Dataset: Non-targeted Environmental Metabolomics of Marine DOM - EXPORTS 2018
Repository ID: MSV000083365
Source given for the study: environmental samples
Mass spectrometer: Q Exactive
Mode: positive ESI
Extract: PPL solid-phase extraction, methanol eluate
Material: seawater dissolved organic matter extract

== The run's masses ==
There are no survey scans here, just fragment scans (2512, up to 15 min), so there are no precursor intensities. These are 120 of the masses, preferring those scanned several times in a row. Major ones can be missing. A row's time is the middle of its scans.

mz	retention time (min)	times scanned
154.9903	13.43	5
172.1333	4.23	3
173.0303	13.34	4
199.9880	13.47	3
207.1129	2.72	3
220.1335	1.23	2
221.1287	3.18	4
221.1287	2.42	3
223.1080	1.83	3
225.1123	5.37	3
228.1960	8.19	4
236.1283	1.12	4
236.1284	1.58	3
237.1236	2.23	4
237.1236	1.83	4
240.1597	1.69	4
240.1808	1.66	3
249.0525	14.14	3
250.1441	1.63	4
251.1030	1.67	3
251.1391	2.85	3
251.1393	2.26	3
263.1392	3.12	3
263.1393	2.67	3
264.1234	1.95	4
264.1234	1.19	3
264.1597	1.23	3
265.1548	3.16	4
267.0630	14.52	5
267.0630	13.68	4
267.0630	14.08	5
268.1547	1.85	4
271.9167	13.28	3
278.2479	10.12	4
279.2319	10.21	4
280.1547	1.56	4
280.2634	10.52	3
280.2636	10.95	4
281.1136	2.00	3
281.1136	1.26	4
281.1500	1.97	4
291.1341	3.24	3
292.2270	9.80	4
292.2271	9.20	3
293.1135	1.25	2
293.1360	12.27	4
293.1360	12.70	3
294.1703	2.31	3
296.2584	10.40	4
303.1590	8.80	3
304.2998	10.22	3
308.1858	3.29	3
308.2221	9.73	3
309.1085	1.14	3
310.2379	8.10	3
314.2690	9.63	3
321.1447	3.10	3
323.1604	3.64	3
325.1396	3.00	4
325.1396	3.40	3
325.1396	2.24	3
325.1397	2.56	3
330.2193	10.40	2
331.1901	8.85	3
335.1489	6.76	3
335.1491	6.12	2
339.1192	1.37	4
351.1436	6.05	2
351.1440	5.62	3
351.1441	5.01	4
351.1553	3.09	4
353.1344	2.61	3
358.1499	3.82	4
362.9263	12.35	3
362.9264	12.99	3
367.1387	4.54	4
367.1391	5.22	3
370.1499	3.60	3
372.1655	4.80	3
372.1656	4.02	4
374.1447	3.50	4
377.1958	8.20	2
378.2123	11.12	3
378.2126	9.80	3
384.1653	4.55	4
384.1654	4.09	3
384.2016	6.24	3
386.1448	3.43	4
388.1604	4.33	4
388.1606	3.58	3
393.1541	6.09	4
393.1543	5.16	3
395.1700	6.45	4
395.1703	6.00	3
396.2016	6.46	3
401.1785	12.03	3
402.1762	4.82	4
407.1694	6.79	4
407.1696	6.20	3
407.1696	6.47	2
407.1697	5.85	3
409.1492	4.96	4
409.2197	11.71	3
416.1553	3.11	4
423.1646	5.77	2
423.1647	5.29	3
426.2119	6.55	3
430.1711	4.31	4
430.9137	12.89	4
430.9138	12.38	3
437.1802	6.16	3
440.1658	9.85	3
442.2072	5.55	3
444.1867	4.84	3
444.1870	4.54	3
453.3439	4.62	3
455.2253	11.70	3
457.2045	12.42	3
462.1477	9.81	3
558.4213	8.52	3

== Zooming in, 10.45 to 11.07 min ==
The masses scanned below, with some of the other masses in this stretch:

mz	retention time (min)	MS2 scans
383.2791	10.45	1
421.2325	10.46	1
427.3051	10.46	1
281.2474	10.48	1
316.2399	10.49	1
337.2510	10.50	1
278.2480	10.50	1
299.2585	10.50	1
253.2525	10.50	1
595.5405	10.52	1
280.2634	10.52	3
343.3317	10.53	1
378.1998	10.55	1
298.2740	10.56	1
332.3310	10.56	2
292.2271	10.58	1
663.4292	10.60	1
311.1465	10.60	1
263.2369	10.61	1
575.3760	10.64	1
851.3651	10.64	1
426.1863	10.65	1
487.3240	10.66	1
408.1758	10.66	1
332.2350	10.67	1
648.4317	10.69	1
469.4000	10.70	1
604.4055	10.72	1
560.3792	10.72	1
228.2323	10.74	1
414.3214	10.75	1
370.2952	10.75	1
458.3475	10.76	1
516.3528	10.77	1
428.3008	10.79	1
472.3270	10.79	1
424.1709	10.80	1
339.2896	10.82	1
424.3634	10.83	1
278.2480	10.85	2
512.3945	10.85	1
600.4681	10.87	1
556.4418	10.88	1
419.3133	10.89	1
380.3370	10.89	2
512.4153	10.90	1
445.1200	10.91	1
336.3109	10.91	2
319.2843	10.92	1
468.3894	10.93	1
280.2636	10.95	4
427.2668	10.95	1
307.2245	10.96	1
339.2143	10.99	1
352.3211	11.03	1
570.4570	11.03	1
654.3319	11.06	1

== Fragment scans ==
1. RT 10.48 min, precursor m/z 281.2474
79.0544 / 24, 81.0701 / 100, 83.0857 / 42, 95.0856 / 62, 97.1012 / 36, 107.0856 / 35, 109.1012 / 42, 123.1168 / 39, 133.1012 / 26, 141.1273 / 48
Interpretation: Composition C18H33O2+; not identified further. (p = 1.00).
Annotated peaks: 79.0544 C6H7+ | 81.0701 C6H9+ | 83.0857 C6H11+ | 95.0856 C7H11+ | 97.1012 C7H13+ | 107.0856 C8H11+ | 109.1012 C8H13+ | 123.1168 C9H15+ | 133.1012 C10H13+ | 141.1273 C9H17O+

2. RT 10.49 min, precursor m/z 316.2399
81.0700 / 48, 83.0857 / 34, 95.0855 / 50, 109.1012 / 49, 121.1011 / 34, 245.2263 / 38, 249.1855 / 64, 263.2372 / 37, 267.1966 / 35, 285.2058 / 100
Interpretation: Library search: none. No formula scored well. Low-mass fragments fit 121.1011 C9H13+, 109.1012 C8H13+, 95.0855 C7H11+, 83.0857 C6H11+, 81.0700 C6H9+.

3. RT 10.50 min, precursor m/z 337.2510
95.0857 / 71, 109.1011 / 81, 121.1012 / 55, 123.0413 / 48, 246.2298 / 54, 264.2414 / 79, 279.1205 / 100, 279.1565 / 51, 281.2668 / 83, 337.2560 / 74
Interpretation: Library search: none. No formula scored well. Low-mass fragments fit 121.1012 C9H13+, 109.1011 C8H13+, 95.0857 C7H11+.

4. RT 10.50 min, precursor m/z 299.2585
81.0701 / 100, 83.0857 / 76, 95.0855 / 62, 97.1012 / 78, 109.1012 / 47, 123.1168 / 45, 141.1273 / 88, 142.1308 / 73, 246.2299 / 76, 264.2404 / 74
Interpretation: Best ion formula, uncertain: C18H35O3+.

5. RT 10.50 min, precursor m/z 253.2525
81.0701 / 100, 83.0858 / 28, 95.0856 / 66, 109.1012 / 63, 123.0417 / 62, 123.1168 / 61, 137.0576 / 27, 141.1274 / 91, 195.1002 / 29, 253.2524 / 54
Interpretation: Composition C17H33O+; not identified further. (p = 0.97).
Annotated peaks: 81.0701 C6H9+ | 83.0858 C6H11+ | 95.0856 C7H11+ | 109.1012 C8H13+ | 123.1168 C9H15+ | 141.1274 C9H17O+ | 253.2524 C17H33O+ (precursor)

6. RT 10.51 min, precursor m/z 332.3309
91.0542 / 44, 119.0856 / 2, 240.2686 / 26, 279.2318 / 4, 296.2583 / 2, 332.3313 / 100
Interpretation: Benzyl-dimethyl-tetradecylammonium, CCCCCCCCCCCCCC[N+](C)(C)Cc1ccccc1 or a close isomer (C23H42N, [M]+). (p = 0.96). Class: Benzene and substituted derivatives.
Annotated peaks: 91.0542 C7H7+ | 119.0856 C9H11+ | 240.2686 C16H34N+ | 332.3313 C23H42N+ (precursor)

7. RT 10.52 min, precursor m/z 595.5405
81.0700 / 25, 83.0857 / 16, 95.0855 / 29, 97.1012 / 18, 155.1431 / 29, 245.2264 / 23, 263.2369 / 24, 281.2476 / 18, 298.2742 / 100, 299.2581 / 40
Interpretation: Composition C36H71N2O4+; not identified further. (p = 0.95).
Annotated peaks: 81.0700 C6H9+ | 83.0857 C6H11+ | 95.0855 C7H11+ | 97.1012 C7H13+ | 155.1431 C10H19O+ | 245.2264 C18H29+ | 263.2369 C18H31O+ | 281.2476 C18H33O2+ | 298.2742 C18H36NO2+ | 299.2581 C18H35O3+

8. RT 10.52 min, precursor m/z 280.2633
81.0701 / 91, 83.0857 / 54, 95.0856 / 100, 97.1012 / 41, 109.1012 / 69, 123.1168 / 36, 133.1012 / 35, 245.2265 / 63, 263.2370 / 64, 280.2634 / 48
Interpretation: Composition C18H34NO+; not identified further. (p = 0.99). Class: Fatty Acyls.
Annotated peaks: 81.0701 C6H9+ | 83.0857 C6H11+ | 95.0856 C7H11+ | 97.1012 C7H13+ | 109.1012 C8H13+ | 123.1168 C9H15+ | 133.1012 C10H13+ | 245.2265 C18H29+ | 263.2370 C18H31O+ | 280.2634 C18H34NO+ (precursor)

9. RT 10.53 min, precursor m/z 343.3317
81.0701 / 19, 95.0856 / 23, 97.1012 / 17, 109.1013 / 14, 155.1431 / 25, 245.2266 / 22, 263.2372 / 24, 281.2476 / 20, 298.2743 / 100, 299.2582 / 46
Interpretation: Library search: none. No formula scored well. Mass differences fit C2H7N to 298.2743. Low-mass fragments fit 155.1431 C10H19O+, 109.1013 C8H13+, 97.1012 C7H13+, 95.0856 C7H11+, 81.0701 C6H9+.

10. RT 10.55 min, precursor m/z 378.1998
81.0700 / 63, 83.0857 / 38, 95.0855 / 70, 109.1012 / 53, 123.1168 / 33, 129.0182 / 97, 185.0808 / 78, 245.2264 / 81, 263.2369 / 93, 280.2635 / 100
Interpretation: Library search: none. No formula scored well. Low-mass fragments fit 129.0182 C5H5O4+, 123.1168 C9H15+, 109.1012 C8H13+, 95.0855 C7H11+, 83.0857 C6H11+, 81.0700 C6H9+.

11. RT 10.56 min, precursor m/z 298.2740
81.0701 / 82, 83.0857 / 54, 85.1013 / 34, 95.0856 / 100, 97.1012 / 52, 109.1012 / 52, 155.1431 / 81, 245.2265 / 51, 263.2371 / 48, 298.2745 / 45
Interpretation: Composition C18H36NO2+; not identified further. (p = 1.00). Class: Fatty Acyls.
Annotated peaks: 81.0701 C6H9+ | 83.0857 C6H11+ | 85.1013 C6H13+ | 95.0856 C7H11+ | 97.1012 C7H13+ | 109.1012 C8H13+ | 155.1431 C10H19O+ | 245.2265 C18H29+ | 263.2371 C18H31O+ | 298.2745 C18H36NO2+ (precursor)

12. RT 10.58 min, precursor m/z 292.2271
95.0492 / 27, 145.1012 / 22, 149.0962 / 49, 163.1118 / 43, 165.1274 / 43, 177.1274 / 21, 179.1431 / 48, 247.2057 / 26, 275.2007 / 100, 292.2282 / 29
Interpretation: Composition C18H30NO2+; not identified further. (p = 0.97).
Annotated peaks: 95.0492 C6H7O+ | 145.1012 C11H13+ | 149.0962 C10H13O+ | 163.1118 C11H15O+ | 165.1274 C11H17O+ | 177.1274 C12H17O+ | 179.1431 C12H19O+ | 247.2057 C17H27O+ | 275.2007 C18H27O2+ | 292.2282 C18H30NO2+ (precursor)

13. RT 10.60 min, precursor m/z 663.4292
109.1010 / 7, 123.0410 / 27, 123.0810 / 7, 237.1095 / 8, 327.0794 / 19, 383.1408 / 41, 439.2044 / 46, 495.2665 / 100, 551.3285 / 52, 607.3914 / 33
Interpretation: Composition C32H64NaO12+; not identified further. This ion alone may not settle the call. Much of the strong signal is not assigned to this ion.

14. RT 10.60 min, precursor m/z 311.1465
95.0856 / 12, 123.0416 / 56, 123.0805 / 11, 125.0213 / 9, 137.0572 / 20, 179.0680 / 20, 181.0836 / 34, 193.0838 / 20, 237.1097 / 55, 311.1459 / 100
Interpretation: C14H24NaO6+; most likely C14H24O6 as [M+Na]+. No structure assigned. (p = 0.85).
Annotated peaks: 95.0856 C7H11+ | 123.0416 C5H8NaO2+ | 125.0213 C4H6NaO3+ | 137.0572 C6H10NaO2+ | 179.0680 C8H12NaO3+ | 181.0836 C8H14NaO3+ | 193.0838 C9H14NaO3+ | 237.1097 C11H18NaO4+ | 311.1459 C14H24NaO6+ (precursor)

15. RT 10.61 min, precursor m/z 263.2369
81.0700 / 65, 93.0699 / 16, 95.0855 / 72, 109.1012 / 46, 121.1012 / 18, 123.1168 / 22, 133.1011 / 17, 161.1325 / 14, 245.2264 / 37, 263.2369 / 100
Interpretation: Composition C18H31O+; not identified further. (p = 1.00). Class: Fatty Acyls.
Annotated peaks: 81.0700 C6H9+ | 93.0699 C7H9+ | 95.0855 C7H11+ | 109.1012 C8H13+ | 121.1012 C9H13+ | 123.1168 C9H15+ | 133.1011 C10H13+ | 161.1325 C12H17+ | 245.2264 C18H29+ | 263.2369 C18H31O+ (precursor)

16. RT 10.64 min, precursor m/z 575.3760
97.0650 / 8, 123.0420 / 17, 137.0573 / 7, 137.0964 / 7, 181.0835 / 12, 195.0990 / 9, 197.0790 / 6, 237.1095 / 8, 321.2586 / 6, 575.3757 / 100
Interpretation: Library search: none. No formula scored well. Low-mass fragments fit 137.0964 C9H13O+, 97.0650 C6H9O+.

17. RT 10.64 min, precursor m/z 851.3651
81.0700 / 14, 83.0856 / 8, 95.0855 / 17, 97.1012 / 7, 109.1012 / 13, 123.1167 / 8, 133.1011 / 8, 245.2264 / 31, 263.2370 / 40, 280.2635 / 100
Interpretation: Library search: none. No formula scored well. Low-mass fragments fit 133.1011 C10H13+, 123.1167 C9H15+, 109.1012 C8H13+, 97.1012 C7H13+, 95.0855 C7H11+, 83.0856 C6H11+, 81.0700 C6H9+.

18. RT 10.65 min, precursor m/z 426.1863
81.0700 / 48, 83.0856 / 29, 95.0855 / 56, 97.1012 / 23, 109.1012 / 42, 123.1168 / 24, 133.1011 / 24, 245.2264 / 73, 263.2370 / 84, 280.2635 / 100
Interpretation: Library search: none. No formula scored well. Low-mass fragments fit 133.1011 C10H13+, 123.1168 C9H15+, 109.1012 C8H13+, 97.1012 C7H13+, 95.0855 C7H11+, 83.0856 C6H11+, 81.0700 C6H9+.

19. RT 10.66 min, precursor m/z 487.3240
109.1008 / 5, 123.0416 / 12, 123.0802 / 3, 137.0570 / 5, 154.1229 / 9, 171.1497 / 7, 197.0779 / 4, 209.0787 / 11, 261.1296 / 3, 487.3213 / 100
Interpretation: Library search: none. No formula scored well. Low-mass fragments fit 171.1497 C9H19N2O+, 154.1229 C9H16NO+, 109.1008 C8H13+.

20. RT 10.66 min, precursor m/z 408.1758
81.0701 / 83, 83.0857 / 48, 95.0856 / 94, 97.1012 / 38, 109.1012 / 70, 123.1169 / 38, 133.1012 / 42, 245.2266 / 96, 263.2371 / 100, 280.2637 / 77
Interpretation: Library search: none. Candidate ion formulas, none certain: C22H31ClNO2S+, score 0.24. Low-mass fragments fit 133.1012 C10H13+, 123.1169 C9H15+, 109.1012 C8H13+, 97.1012 C7H13+, 95.0856 C7H11+, 83.0857 C6H11+, 81.0701 C6H9+.

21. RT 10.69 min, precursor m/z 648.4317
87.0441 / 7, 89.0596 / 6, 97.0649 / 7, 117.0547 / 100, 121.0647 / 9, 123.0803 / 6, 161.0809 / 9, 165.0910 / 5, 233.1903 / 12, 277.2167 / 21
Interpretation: C33H62NO11+; most likely C33H58O11 as [M+NH4]+. No structure assigned. (p = 0.96). Class: Benzene and substituted derivatives.
Chance of each structure for C33H58O11 [M+NH4]+: COC(=O)COCCOCCOCCOCCOCCOCCOCCOCCOc1ccc(C(C)(C)CC(C)(C)C)cc1 (in silico) (0.19) | CCCCCCCCc1ccc(OCCOCCOCCOCCOCCOCCOCCOCCOCC(=O)OC)cc1 (0.04) | none of these (0.77)
Annotated peaks: 87.0441 C4H7O2+ | 89.0596 C4H9O2+ | 97.0649 C6H9O+ | 117.0547 C5H9O3+ | 121.0647 C8H9O+ | 161.0809 C7H13O4+ | 165.0910 C10H13O2+ | 233.1903 C16H25O+ | 277.2167 C18H29O2+

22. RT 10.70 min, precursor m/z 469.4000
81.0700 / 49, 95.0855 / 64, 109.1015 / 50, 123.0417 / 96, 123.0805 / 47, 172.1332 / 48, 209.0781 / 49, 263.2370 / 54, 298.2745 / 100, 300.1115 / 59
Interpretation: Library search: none. No formula scored well. Low-mass fragments fit 172.1332 C9H18NO2+, 109.1015 C8H13+, 95.0855 C7H11+, 81.0700 C6H9+.

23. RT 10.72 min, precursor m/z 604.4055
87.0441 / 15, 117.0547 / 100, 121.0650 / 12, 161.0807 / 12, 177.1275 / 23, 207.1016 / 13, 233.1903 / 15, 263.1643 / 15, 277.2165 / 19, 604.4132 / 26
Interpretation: C31H58NO10+; most likely C31H54O10 as [M+NH4]+. No structure assigned. (p = 0.95).
Chance of each structure for C31H54O10 [M+NH4]+: COC(=O)COCCOCCOCCOCCOCCOCCOCCOc1ccc(C(C)(C)CC(C)(C)C)cc1 (in silico) (0.17) | CCCCCCCCc1ccc(OCCOCCOCCOCCOCCOCCOCCOCC(=O)OC)cc1 (0.10) | none of these (0.73)
Annotated peaks: 87.0441 C4H7O2+ | 117.0547 C5H9O3+ | 121.0650 C8H9O+ | 161.0807 C7H13O4+ | 177.1275 C12H17O+ | 207.1016 C12H15O3+ | 233.1903 C16H25O+ | 263.1643 C16H23O3+ | 277.2165 C18H29O2+

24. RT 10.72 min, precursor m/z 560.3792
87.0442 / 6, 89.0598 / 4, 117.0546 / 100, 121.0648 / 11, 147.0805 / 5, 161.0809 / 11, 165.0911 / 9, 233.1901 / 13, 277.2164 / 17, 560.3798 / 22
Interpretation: C29H54NO9+; most likely C29H50O9 as [M+NH4]+. No structure assigned. (p = 0.99). Class: Benzene and substituted derivatives.
Chance of each structure for C29H50O9 [M+NH4]+: COC(=O)COCCOCCOCCOCCOCCOCCOc1ccc(C(C)(C)CC(C)(C)C)cc1 (in silico) (0.22) | CCCCCCCCc1ccc(OCCOCCOCCOCCOCCOCCOCC(=O)OC)cc1 (0.04) | none of these (0.74)
Annotated peaks: 87.0442 C4H7O2+ | 117.0546 C5H9O3+ | 121.0648 C8H9O+ | 147.0805 C10H11O+ | 161.0809 C7H13O4+ | 165.0911 C10H13O2+ | 233.1901 C16H25O+ | 277.2164 C18H29O2+ | 560.3798 C29H54NO9+ (precursor)

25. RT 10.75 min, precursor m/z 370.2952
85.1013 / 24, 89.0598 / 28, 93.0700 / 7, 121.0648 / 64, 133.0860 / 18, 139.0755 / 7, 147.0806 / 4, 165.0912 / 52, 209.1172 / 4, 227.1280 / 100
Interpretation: C21H40NO4+; most likely C21H36O4 as [M+NH4]+. No structure assigned. (p = 0.99). Class: Phenol ethers.
Chance of each structure for C21H36O4 [M+NH4]+: CCCCCCC(C)(C)c1ccc(OCCOCCOCCO)cc1 (0.29) | none of these (0.71)
Annotated peaks: 85.1013 C6H13+ | 93.0700 C7H9+ | 121.0648 C8H9O+ | 139.0755 C8H11O2+ | 147.0806 C10H11O+ | 165.0912 C10H13O2+ | 227.1280 C12H19O4+

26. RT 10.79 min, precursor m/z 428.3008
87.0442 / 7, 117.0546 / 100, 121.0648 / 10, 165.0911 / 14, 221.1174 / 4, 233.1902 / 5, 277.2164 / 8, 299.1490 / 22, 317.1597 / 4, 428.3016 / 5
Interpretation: C23H42NO6+; most likely C23H38O6 as [M+NH4]+. No structure assigned. (p = 0.99). Class: Benzene and substituted derivatives.
Chance of each structure for C23H38O6 [M+NH4]+: COC(=O)COCCOCCOCCOc1ccc(C(C)(C)CC(C)(C)C)cc1 (in silico) (0.20) | CCCCCCCCc1ccc(OCCOCCOCCOCC(=O)OC)cc1 (0.04) | none of these (0.76)
Annotated peaks: 87.0442 C4H7O2+ | 117.0546 C5H9O3+ | 121.0648 C8H9O+ | 165.0911 C10H13O2+ | 221.1174 C13H17O3+ | 233.1902 C16H25O+ | 277.2164 C18H29O2+ | 299.1490 C15H23O6+ | 428.3016 C23H42NO6+ (precursor)

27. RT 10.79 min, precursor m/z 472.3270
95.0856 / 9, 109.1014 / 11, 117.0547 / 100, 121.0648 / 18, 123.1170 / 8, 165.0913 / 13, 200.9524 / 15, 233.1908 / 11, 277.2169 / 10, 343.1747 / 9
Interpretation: C25H46NO7+; most likely C25H42O7 as [M+NH4]+. No structure assigned. (p = 0.94).
Annotated peaks: 95.0856 C7H11+ | 109.1014 C8H13+ | 117.0547 C5H9O3+ | 121.0648 C8H9O+ | 123.1170 C9H15+ | 165.0913 C10H13O2+ | 233.1908 C16H25O+ | 277.2169 C18H29O2+ | 343.1747 C17H27O7+

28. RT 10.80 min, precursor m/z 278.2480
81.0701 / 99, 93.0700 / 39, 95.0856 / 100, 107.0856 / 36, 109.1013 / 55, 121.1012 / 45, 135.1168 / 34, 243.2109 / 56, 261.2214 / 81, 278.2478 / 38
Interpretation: Composition C18H32NO+; not identified further. (p = 0.96).
Annotated peaks: 81.0701 C6H9+ | 93.0700 C7H9+ | 95.0856 C7H11+ | 107.0856 C8H11+ | 109.1013 C8H13+ | 121.1012 C9H13+ | 135.1168 C10H15+ | 243.2109 C18H27+ | 261.2214 C18H29O+ | 278.2478 C18H32NO+ (precursor)

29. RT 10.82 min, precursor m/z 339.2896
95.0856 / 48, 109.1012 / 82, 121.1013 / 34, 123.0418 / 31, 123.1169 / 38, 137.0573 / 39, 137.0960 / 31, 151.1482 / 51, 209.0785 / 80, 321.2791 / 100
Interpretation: Composition C21H39O3+; not identified further. (p = 0.99).
Annotated peaks: 95.0856 C7H11+ | 109.1012 C8H13+ | 121.1013 C9H13+ | 123.1169 C9H15+ | 137.0960 C9H13O+ | 151.1482 C11H19+ | 321.2791 C21H37O2+

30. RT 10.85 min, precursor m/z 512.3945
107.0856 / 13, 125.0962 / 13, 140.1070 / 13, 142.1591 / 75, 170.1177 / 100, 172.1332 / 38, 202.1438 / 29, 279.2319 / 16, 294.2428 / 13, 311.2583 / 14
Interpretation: Composition C29H54NO6+; not identified further. (p = 0.97).
Annotated peaks: 107.0856 C8H11+ | 125.0962 C8H13O+ | 140.1070 C8H14NO+ | 142.1591 C9H20N+ | 170.1177 C9H16NO2+ | 172.1332 C9H18NO2+ | 202.1438 C10H20NO3+ | 279.2319 C18H31O2+ | 294.2428 C18H32NO2+ | 311.2583 C19H35O3+

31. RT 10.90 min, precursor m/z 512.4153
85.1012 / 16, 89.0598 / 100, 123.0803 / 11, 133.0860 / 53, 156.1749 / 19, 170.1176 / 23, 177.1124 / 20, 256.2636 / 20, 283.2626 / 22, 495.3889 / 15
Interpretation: Composition C26H58NO8+; not identified further. (p = 0.99). Class: Organooxygen compounds.
Annotated peaks: 85.1012 C6H13+ | 89.0598 C4H9O2+ | 133.0860 C6H13O3+ | 156.1749 C10H22N+ | 170.1176 C9H16NO2+ | 177.1124 C8H17O4+ | 256.2636 C16H34NO+ | 495.3889 C26H55O8+

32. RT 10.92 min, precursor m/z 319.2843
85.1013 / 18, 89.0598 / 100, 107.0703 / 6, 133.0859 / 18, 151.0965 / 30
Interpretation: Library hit: Triethylene Glycol Monododecyl Ether; C18H38O4; [M+H]+; CCCCCCCCCCCCOCCOCCOCCO. Chain isomers are possible.
Annotated peaks: 85.1013 C6H13+ | 107.0703 C4H11O3+ | 151.0965 C6H15O4+

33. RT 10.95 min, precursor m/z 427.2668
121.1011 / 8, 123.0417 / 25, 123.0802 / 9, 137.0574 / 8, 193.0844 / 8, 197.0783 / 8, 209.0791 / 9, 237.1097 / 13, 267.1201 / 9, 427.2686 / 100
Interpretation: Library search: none. Candidate ion formulas, none certain: C21H40NaO7+, score 0.13. Low-mass fragments fit 121.1011 C9H13+.

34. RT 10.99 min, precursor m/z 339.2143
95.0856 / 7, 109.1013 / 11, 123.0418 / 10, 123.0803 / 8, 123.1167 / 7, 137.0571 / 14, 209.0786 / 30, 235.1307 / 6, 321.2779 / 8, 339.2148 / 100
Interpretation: Best ion formula, uncertain: C17H32NaO5+. (p = 0.54).
Annotated peaks: 95.0856 C7H11+ | 109.1013 C8H13+ | 123.0418 C5H8NaO2+ | 123.1167 C9H15+ | 137.0571 C6H10NaO2+ | 209.0786 C9H14NaO4+ | 235.1307 C12H20NaO3+ | 339.2148 C17H32NaO5+ (precursor)

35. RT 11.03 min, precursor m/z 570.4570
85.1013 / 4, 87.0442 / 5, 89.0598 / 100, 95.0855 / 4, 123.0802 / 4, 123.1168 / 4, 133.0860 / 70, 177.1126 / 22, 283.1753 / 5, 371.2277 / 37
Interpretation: C29H64NO9+; most likely C29H60O9 as [M+NH4]+. No structure assigned. (p = 0.93). Class: Organooxygen compounds.
Chance of each structure for C29H60O9 [M+NH4]+: CCCCCCCCCCCC(C)OCCOCCOCCOCCOCCOCCOCCOCCO (0.26) | CCCCCCCCCCCCCOCCOCCOCCOCCOCCOCCOCCOCCO (0.14) | CCCCCCCCCCC(CC)OCCOCCOCCOCCOCCOCCOCCOCCO (in silico) (0.04) | CCCCCCC(CCCCCC)OCCOCCOCCOCCOCCOCCOCCOCCO (in silico) (0.03) | none of these (0.53)
Annotated peaks: 87.0442 C4H7O2+ | 89.0598 C4H9O2+ | 95.0855 C7H11+ | 123.1168 C9H15+ | 133.0860 C6H13O3+ | 177.1126 C8H17O4+ | 283.1753 C12H27O7+ | 371.2277 C16H35O9+

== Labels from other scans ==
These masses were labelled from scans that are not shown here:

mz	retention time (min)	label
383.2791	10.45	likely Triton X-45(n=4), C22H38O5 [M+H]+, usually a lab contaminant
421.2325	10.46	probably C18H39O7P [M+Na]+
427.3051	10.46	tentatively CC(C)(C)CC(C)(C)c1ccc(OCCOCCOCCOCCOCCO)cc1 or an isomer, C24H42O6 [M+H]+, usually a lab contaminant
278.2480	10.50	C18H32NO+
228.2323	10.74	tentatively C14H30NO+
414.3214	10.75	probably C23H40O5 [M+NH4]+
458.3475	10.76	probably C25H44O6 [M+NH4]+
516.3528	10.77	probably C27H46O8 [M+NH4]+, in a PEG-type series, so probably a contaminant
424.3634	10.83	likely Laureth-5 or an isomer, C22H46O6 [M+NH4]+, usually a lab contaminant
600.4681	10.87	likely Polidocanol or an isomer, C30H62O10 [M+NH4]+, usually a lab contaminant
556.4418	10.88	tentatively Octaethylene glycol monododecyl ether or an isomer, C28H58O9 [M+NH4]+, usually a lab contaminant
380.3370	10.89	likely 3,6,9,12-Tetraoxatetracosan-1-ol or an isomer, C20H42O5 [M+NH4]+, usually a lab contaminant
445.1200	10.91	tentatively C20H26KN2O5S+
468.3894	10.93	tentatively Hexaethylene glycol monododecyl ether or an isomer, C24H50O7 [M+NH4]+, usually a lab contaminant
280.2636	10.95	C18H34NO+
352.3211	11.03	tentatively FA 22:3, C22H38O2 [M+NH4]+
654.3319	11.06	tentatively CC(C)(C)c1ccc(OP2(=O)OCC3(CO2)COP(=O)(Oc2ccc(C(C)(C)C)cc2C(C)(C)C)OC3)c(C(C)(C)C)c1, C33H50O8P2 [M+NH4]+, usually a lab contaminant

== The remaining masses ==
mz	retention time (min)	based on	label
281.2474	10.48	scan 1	C18H33O2+
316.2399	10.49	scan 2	unknown
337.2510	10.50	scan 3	unknown
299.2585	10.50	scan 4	tentatively C18H35O3+
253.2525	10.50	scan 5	C17H33O+
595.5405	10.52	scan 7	C36H71N2O4+
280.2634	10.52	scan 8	C18H34NO+
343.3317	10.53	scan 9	unknown
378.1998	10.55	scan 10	unknown
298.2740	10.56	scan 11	C18H36NO2+
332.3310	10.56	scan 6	Benzyl-dimethyl-tetradecylammonium or an isomer, C23H42N [M]+, usually a lab contaminant
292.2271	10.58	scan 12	C18H30NO2+
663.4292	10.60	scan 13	probably C32H64NaO12+ (the spectrum may be mixed)
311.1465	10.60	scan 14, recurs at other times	probably C14H24O6 [M+Na]+ (perhaps background, or a peak's tail)
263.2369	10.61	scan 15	C18H31O+
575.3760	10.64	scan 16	unknown
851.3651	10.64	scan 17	unknown
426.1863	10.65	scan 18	unknown
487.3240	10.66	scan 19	unknown
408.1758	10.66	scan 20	unknown
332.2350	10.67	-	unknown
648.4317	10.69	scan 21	probably C33H58O11 [M+NH4]+, in a PEG-type series, so probably a contaminant
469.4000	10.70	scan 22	unknown
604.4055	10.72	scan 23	probably C31H54O10 [M+NH4]+, in a PEG-type series, so probably a contaminant
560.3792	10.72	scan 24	probably C29H50O9 [M+NH4]+, in a PEG-type series, so probably a contaminant
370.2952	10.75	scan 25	probably C21H36O4 [M+NH4]+
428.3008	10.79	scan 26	probably C23H38O6 [M+NH4]+, in a PEG-type series, so probably a contaminant
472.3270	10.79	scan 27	probably C25H42O7 [M+NH4]+, in a PEG-type series, so probably a contaminant
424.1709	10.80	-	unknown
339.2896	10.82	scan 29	C21H39O3+
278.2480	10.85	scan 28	C18H32NO+
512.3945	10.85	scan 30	C29H54NO6+
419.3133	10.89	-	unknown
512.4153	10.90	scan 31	C26H58NO8+, in a PEG-type series, so probably a contaminant
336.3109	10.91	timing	probably [M+NH4]+ of the molecule that gives 319.2843 (putatively Triethylene Glycol Monododecyl Ether or an isomer), usually a lab contaminant
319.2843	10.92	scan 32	putatively Triethylene Glycol Monododecyl Ether or an isomer, C18H38O4 [M+H]+, usually a lab contaminant
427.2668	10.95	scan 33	unknown
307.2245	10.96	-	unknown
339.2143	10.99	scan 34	tentatively C17H32NaO5+
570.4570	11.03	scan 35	probably C29H60O9 [M+NH4]+, in a PEG-type series, so probably a contaminant

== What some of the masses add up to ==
- At 10.92 min, 2 masses probably come from one molecule, putatively Triethylene Glycol Monododecyl Ether or an isomer (C18H38O4), usually a lab contaminant: 319.2843 [M+H]+ and 336.3109 [M+NH4]+.